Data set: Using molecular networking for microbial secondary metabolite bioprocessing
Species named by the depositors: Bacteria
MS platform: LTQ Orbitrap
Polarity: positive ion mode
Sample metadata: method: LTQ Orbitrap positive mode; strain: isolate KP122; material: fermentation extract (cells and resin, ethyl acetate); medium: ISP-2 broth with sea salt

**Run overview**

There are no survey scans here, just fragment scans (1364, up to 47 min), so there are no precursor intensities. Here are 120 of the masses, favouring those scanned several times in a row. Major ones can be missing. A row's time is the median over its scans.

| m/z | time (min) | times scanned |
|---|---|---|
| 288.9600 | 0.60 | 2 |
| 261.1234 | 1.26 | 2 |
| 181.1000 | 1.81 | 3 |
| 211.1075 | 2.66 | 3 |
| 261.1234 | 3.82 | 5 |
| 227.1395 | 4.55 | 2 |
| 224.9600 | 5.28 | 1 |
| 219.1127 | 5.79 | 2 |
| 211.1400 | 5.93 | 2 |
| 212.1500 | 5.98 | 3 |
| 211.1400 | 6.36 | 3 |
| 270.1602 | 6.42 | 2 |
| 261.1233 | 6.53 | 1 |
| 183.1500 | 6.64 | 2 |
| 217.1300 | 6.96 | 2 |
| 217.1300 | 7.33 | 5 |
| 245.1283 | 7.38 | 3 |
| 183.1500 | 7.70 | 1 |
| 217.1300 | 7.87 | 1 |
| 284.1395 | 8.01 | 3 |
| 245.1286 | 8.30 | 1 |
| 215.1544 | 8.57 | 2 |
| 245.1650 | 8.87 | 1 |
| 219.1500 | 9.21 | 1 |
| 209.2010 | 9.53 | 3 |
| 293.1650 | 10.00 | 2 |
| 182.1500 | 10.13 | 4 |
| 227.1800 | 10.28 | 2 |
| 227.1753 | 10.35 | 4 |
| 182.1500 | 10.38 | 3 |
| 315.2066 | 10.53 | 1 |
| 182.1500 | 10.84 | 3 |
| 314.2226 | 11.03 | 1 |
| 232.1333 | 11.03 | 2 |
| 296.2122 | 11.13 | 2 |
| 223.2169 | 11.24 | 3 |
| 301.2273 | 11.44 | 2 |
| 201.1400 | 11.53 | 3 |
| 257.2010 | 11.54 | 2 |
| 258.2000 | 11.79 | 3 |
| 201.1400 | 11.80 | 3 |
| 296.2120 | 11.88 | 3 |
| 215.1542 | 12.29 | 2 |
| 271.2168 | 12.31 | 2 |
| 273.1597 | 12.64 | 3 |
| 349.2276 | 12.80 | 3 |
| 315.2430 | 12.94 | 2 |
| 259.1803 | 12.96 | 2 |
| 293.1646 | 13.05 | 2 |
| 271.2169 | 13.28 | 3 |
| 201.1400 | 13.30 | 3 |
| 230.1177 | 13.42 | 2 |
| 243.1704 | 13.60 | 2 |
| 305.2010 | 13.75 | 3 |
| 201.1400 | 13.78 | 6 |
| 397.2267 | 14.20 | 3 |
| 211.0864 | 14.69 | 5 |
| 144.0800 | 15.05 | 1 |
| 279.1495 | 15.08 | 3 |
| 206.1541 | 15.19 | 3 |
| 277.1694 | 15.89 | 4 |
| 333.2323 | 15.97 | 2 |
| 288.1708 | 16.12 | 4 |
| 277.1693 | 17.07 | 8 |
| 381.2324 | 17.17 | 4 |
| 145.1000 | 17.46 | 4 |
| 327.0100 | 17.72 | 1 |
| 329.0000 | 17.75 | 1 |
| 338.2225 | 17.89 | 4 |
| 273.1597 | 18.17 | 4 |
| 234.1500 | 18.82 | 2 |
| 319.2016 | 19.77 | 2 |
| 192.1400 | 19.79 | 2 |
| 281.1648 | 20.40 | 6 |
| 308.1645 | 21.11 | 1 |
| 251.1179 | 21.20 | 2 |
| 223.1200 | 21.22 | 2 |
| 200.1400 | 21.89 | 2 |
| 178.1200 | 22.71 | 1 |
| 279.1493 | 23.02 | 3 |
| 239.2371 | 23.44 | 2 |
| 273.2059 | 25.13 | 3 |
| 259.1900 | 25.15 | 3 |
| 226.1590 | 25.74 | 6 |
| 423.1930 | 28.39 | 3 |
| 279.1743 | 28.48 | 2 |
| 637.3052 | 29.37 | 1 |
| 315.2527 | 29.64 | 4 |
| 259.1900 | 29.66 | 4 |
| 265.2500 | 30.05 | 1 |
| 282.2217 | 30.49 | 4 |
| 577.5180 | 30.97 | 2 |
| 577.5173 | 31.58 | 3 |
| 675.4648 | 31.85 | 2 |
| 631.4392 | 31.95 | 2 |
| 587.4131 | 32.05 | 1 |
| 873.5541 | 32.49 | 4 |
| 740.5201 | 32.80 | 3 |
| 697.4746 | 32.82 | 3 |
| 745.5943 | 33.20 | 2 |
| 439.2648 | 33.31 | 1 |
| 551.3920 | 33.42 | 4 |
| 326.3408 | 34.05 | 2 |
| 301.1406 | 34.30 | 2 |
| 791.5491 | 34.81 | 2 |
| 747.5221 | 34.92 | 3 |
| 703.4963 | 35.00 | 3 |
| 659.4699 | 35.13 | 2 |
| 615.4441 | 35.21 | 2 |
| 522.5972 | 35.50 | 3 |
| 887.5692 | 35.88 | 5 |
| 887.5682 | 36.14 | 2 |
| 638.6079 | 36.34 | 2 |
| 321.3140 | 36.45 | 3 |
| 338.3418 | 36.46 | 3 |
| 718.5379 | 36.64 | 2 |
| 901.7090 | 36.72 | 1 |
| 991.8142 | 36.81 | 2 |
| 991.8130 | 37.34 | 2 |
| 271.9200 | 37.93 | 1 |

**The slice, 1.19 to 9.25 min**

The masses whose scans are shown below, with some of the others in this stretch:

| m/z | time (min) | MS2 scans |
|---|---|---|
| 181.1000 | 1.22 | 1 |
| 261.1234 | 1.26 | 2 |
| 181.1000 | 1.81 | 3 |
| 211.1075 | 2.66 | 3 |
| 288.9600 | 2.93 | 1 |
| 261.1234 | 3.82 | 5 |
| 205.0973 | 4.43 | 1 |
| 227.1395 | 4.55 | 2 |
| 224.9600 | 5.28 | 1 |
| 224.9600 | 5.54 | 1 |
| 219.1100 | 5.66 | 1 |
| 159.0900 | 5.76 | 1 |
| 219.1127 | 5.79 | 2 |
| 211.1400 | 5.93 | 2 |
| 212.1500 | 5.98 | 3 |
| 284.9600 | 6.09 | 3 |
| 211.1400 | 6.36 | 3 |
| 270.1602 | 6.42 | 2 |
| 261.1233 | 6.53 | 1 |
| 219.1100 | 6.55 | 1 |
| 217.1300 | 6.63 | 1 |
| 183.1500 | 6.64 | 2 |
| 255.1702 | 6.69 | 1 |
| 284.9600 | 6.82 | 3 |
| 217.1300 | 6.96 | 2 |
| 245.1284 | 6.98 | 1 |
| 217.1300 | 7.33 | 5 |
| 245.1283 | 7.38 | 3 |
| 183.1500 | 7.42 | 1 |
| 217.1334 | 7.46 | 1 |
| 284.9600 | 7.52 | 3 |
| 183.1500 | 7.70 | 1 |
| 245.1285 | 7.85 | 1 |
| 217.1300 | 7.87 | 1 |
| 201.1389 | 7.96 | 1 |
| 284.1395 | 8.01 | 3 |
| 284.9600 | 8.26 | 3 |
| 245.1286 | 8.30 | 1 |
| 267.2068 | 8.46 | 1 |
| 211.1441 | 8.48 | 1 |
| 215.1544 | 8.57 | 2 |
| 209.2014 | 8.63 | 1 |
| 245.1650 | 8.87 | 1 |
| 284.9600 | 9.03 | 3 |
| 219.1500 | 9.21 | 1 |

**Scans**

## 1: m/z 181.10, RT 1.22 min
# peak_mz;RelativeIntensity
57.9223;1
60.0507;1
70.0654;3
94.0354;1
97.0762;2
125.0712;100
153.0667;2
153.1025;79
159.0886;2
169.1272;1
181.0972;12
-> No formula scored well. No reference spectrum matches.

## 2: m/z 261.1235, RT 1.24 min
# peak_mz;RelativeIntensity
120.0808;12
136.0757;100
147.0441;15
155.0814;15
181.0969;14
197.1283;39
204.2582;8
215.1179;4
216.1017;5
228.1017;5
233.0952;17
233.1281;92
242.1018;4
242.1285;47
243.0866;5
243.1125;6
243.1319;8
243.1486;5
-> Small ions: 155.0814 C7H11N2O2+, 136.0757 C8H10NO+, 120.0808 C8H10N+. Commonly read as 136.0757 (tyrosine immonium), though other structures fit. No formula scored well. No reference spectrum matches.

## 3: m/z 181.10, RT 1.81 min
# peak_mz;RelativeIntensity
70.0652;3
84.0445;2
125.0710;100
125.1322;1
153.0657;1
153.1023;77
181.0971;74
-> No formula scored well. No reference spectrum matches.

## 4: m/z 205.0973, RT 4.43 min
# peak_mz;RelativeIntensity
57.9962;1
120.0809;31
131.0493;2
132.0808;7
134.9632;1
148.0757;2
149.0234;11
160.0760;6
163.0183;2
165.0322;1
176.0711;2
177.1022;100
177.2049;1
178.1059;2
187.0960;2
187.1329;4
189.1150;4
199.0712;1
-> Small ions: 132.0808 C9H10N+, 120.0809 C8H10N+. Commonly read as 120.0809 (phenylalanine immonium), though other structures fit. No formula scored well. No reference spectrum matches.

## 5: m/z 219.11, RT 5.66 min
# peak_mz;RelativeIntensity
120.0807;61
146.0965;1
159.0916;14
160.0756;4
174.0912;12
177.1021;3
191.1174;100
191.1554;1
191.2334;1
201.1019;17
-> Small ions: 120.0807 C8H10N+. Commonly read as 120.0807 (phenylalanine immonium), though other structures fit. No formula scored well. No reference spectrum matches.

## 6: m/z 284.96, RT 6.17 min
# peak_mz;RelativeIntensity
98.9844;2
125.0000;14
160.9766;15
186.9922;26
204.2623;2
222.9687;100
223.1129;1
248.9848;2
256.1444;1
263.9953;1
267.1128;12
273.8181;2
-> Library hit: Tris(2-chloroethyl) phosphate; C6H12Cl3O4P; [M+H]+; O=P(OCCCl)(OCCCl)OCCCl.
Peak assignments:
  248.9848: C6H12Cl2O4P+ (loss of HCl)

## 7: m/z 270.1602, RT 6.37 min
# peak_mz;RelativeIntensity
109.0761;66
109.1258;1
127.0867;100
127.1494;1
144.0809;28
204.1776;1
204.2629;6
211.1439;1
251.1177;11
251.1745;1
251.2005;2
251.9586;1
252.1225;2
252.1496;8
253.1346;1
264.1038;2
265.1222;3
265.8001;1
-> Small ions: 144.0809 C10H10N+, 109.0761 C6H9N2+. No formula scored well. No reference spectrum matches.

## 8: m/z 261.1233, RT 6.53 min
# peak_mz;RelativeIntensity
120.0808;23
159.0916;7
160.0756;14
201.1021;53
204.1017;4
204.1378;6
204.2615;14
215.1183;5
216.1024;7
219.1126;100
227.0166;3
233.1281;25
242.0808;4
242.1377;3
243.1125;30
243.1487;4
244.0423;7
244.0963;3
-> Small ions: 159.0916 C10H11N2+, 120.0808 C8H10N+. Commonly read as 120.0808 (phenylalanine immonium), though other structures fit. No formula scored well. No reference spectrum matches.

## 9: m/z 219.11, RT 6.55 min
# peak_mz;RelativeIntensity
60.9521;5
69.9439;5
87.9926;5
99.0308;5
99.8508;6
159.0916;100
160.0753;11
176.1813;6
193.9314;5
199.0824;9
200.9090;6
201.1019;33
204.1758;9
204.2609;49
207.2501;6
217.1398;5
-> No formula scored well. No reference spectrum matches.

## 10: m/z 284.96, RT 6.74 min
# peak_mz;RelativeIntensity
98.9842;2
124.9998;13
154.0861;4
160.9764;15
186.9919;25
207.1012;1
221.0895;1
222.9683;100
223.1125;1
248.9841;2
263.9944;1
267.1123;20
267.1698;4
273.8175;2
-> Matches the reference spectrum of Tris(2-chloroethyl) phosphate. Formula C6H12Cl3O4P, ion [M+H]+, structure O(CCCl)P(=O)(OCCCl)OCCCl.
Peak assignments:
  248.9841: C6H12Cl2O4P+ (loss of HCl)

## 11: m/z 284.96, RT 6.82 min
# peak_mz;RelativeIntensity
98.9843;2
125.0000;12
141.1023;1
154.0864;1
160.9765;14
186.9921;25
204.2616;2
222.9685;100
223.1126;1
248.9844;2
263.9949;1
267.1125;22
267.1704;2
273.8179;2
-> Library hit: Tris(2-chloroethyl) phosphate; C6H12Cl3O4P; [M+H]+; O=P(OCCCl)(OCCCl)OCCCl.
Peak assignments:
  248.9844: C6H12Cl2O4P+ (loss of HCl)

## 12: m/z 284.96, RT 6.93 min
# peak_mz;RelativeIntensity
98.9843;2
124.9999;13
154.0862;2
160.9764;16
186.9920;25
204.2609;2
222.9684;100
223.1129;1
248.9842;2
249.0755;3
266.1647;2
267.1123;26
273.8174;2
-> [M+H]+ of Tris(2-chloroethyl) phosphate (C6H12Cl3O4P); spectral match. O=P(OCCCl)(OCCCl)OCCCl.
Peak assignments:
  248.9842: C6H12Cl2O4P+ (loss of HCl)

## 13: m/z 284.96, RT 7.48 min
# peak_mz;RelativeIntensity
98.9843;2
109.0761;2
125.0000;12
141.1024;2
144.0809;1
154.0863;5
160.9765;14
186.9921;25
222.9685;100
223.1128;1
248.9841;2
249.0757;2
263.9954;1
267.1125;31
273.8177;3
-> Tris(2-chloroethyl) phosphate, C6H12Cl3O4P, [M+H]+, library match (level 2). SMILES O=P(OCCCl)(OCCCl)OCCCl.
Peak assignments:
  248.9841: C6H12Cl2O4P+ (loss of HCl)

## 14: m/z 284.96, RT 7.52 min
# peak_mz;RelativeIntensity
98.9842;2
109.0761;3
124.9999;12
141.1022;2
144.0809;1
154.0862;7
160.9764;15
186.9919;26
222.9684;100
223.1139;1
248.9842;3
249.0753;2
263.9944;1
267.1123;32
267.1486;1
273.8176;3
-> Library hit: Tris(2-chloroethyl) phosphate; C6H12Cl3O4P; [M+H]+; O=P(OCCCl)(OCCCl)OCCCl.
Peak assignments:
  248.9842: C6H12Cl2O4P+ (loss of HCl)

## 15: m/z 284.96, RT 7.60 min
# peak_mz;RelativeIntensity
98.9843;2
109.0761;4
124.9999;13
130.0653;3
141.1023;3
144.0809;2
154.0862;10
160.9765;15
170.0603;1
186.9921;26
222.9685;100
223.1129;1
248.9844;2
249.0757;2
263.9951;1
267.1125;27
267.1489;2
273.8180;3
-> [M+H]+, C6H12Cl3O4P, O=P(OCCCl)(OCCCl)OCCCl, Tris(2-chloroethyl) phosphate [level 2].
Peak assignments:
  248.9844: C6H12Cl2O4P+ (loss of HCl)

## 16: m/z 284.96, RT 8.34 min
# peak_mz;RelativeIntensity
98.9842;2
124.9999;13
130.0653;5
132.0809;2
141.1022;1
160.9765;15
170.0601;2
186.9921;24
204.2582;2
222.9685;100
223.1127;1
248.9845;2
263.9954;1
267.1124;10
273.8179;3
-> [M+H]+, C6H12Cl3O4P, O=P(OCCCl)(OCCCl)OCCCl, Tris(2-chloroethyl) phosphate [level 2].
Peak assignments:
  248.9845: C6H12Cl2O4P+ (loss of HCl)

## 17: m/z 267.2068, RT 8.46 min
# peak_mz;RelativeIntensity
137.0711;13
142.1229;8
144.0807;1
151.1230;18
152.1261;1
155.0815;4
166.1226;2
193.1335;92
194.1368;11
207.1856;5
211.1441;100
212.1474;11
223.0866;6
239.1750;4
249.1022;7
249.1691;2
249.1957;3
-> Small ions: 151.1230 C9H15N2+, 142.1229 C8H16NO+, 137.0711 C7H9N2O+. No formula scored well. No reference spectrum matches.

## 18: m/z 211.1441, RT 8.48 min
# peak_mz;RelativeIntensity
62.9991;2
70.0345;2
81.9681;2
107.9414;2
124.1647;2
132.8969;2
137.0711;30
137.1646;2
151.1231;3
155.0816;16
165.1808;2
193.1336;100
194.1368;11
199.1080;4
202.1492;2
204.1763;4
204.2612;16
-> Small ions: 155.0816 C7H11N2O2+, 137.0711 C7H9N2O+. No formula scored well. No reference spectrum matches.

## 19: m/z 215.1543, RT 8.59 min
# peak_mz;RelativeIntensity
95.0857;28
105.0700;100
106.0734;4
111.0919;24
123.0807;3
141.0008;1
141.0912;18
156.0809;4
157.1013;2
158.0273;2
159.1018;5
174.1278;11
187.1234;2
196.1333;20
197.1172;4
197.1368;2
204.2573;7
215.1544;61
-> Small ions: 174.1278 C12H16N+, 111.0919 C6H11N2+, 105.0700 C8H9+, 95.0857 C7H11+. No formula scored well. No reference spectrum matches.

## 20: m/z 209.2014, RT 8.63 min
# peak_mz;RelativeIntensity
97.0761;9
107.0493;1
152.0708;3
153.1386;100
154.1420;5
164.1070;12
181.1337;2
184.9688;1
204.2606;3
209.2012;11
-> Small ions: 153.1386 C9H17N2+, 97.0761 C5H9N2+. No formula scored well. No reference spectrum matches.

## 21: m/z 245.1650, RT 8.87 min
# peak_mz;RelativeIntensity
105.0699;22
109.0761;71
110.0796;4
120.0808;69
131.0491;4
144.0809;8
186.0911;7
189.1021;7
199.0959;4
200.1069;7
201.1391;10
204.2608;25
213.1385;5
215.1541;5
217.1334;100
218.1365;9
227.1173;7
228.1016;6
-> Small ions: 144.0809 C10H10N+, 120.0808 C8H10N+, 109.0761 C6H9N2+, 105.0699 C8H9+. Commonly read as 120.0808 (phenylalanine immonium), though other structures fit. No formula scored well. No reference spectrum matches.

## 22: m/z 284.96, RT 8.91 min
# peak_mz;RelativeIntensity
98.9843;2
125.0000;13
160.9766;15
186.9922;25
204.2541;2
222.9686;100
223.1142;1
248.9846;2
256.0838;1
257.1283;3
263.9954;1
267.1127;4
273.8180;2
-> Putatively Tris(2-chloroethyl) phosphate (C6H12Cl3O4P, [M+H]+): ClCCOP(=O)(OCCCl)OCCCl.
Peak assignments:
  248.9846: C6H12Cl2O4P+ (loss of HCl)

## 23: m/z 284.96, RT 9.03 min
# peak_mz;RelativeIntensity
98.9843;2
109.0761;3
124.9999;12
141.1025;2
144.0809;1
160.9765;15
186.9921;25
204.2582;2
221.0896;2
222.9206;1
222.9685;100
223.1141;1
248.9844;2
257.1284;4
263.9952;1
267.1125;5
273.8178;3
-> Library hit: Tris(2-chloroethyl) phosphate; C6H12Cl3O4P; [M+H]+; O=P(OCCCl)(OCCCl)OCCCl.
Peak assignments:
  248.9844: C6H12Cl2O4P+ (loss of HCl)

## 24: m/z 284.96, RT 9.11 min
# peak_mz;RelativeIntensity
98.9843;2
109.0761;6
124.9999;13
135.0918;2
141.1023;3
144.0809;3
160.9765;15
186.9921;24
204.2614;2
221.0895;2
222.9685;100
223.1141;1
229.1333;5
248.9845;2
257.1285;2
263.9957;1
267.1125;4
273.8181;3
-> Neutral formula C6H12Cl3O4P ([M+H]+); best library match Tris(2-chloroethyl) phosphate, SMILES O=P(OCCCl)(OCCCl)OCCCl.
Peak assignments:
  248.9845: C6H12Cl2O4P+ (loss of HCl)

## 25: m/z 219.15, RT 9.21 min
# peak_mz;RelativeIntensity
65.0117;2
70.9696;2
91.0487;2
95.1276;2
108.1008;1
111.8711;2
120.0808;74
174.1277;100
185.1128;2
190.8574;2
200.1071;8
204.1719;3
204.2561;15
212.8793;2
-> Small ions: 174.1277 C12H16N+, 120.0808 C8H10N+. Commonly read as 120.0808 (phenylalanine immonium), though other structures fit. No formula scored well. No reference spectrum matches.

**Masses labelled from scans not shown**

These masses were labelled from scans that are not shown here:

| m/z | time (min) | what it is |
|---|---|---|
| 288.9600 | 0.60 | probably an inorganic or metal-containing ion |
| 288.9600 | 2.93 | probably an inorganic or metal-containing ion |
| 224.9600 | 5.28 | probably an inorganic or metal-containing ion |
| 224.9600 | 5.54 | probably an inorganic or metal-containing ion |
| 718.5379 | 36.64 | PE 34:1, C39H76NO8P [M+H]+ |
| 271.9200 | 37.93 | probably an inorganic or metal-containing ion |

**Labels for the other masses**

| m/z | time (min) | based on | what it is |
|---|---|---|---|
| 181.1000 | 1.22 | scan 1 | no label |
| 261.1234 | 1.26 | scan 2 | no label |
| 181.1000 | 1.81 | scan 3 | no label |
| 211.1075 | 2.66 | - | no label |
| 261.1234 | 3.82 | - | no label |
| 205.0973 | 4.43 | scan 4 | no label |
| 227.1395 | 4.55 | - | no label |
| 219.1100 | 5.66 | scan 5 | no label |
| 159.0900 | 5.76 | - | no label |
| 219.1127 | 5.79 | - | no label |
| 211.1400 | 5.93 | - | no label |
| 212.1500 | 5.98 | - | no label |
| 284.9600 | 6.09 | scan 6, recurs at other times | putatively Tris(2-chloroethyl) phosphate, C6H12Cl3O4P [M+H]+, usually a lab contaminant (perhaps background, or a peak's tail) |
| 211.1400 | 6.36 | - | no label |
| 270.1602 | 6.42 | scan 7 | no label |
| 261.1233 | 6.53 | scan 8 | no label |
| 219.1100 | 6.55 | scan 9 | no label |
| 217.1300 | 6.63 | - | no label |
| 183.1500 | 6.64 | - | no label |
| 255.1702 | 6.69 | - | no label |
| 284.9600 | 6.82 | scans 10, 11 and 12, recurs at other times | putatively Tris(2-chloroethyl) phosphate, C6H12Cl3O4P [M+H]+, usually a lab contaminant (perhaps background, or a peak's tail) |
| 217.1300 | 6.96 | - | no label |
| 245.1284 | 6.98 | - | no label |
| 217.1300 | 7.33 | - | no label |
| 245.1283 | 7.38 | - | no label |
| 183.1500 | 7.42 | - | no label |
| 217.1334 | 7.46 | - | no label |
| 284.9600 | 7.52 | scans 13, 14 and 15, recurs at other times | putatively Tris(2-chloroethyl) phosphate, C6H12Cl3O4P [M+H]+, usually a lab contaminant (perhaps background, or a peak's tail) |
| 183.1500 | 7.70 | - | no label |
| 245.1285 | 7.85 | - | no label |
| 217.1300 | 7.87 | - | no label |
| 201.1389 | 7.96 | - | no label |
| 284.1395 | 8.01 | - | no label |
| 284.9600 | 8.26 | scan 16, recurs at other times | putatively Tris(2-chloroethyl) phosphate, C6H12Cl3O4P [M+H]+, usually a lab contaminant (perhaps background, or a peak's tail) |
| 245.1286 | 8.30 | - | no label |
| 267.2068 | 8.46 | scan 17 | no label |
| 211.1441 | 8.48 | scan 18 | no label |
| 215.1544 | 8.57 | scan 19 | no label |
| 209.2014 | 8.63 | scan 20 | no label |
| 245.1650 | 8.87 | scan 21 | no label |
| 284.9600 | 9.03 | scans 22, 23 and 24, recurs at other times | putatively Tris(2-chloroethyl) phosphate, C6H12Cl3O4P [M+H]+, usually a lab contaminant (perhaps background, or a peak's tail) |
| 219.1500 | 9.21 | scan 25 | no label |
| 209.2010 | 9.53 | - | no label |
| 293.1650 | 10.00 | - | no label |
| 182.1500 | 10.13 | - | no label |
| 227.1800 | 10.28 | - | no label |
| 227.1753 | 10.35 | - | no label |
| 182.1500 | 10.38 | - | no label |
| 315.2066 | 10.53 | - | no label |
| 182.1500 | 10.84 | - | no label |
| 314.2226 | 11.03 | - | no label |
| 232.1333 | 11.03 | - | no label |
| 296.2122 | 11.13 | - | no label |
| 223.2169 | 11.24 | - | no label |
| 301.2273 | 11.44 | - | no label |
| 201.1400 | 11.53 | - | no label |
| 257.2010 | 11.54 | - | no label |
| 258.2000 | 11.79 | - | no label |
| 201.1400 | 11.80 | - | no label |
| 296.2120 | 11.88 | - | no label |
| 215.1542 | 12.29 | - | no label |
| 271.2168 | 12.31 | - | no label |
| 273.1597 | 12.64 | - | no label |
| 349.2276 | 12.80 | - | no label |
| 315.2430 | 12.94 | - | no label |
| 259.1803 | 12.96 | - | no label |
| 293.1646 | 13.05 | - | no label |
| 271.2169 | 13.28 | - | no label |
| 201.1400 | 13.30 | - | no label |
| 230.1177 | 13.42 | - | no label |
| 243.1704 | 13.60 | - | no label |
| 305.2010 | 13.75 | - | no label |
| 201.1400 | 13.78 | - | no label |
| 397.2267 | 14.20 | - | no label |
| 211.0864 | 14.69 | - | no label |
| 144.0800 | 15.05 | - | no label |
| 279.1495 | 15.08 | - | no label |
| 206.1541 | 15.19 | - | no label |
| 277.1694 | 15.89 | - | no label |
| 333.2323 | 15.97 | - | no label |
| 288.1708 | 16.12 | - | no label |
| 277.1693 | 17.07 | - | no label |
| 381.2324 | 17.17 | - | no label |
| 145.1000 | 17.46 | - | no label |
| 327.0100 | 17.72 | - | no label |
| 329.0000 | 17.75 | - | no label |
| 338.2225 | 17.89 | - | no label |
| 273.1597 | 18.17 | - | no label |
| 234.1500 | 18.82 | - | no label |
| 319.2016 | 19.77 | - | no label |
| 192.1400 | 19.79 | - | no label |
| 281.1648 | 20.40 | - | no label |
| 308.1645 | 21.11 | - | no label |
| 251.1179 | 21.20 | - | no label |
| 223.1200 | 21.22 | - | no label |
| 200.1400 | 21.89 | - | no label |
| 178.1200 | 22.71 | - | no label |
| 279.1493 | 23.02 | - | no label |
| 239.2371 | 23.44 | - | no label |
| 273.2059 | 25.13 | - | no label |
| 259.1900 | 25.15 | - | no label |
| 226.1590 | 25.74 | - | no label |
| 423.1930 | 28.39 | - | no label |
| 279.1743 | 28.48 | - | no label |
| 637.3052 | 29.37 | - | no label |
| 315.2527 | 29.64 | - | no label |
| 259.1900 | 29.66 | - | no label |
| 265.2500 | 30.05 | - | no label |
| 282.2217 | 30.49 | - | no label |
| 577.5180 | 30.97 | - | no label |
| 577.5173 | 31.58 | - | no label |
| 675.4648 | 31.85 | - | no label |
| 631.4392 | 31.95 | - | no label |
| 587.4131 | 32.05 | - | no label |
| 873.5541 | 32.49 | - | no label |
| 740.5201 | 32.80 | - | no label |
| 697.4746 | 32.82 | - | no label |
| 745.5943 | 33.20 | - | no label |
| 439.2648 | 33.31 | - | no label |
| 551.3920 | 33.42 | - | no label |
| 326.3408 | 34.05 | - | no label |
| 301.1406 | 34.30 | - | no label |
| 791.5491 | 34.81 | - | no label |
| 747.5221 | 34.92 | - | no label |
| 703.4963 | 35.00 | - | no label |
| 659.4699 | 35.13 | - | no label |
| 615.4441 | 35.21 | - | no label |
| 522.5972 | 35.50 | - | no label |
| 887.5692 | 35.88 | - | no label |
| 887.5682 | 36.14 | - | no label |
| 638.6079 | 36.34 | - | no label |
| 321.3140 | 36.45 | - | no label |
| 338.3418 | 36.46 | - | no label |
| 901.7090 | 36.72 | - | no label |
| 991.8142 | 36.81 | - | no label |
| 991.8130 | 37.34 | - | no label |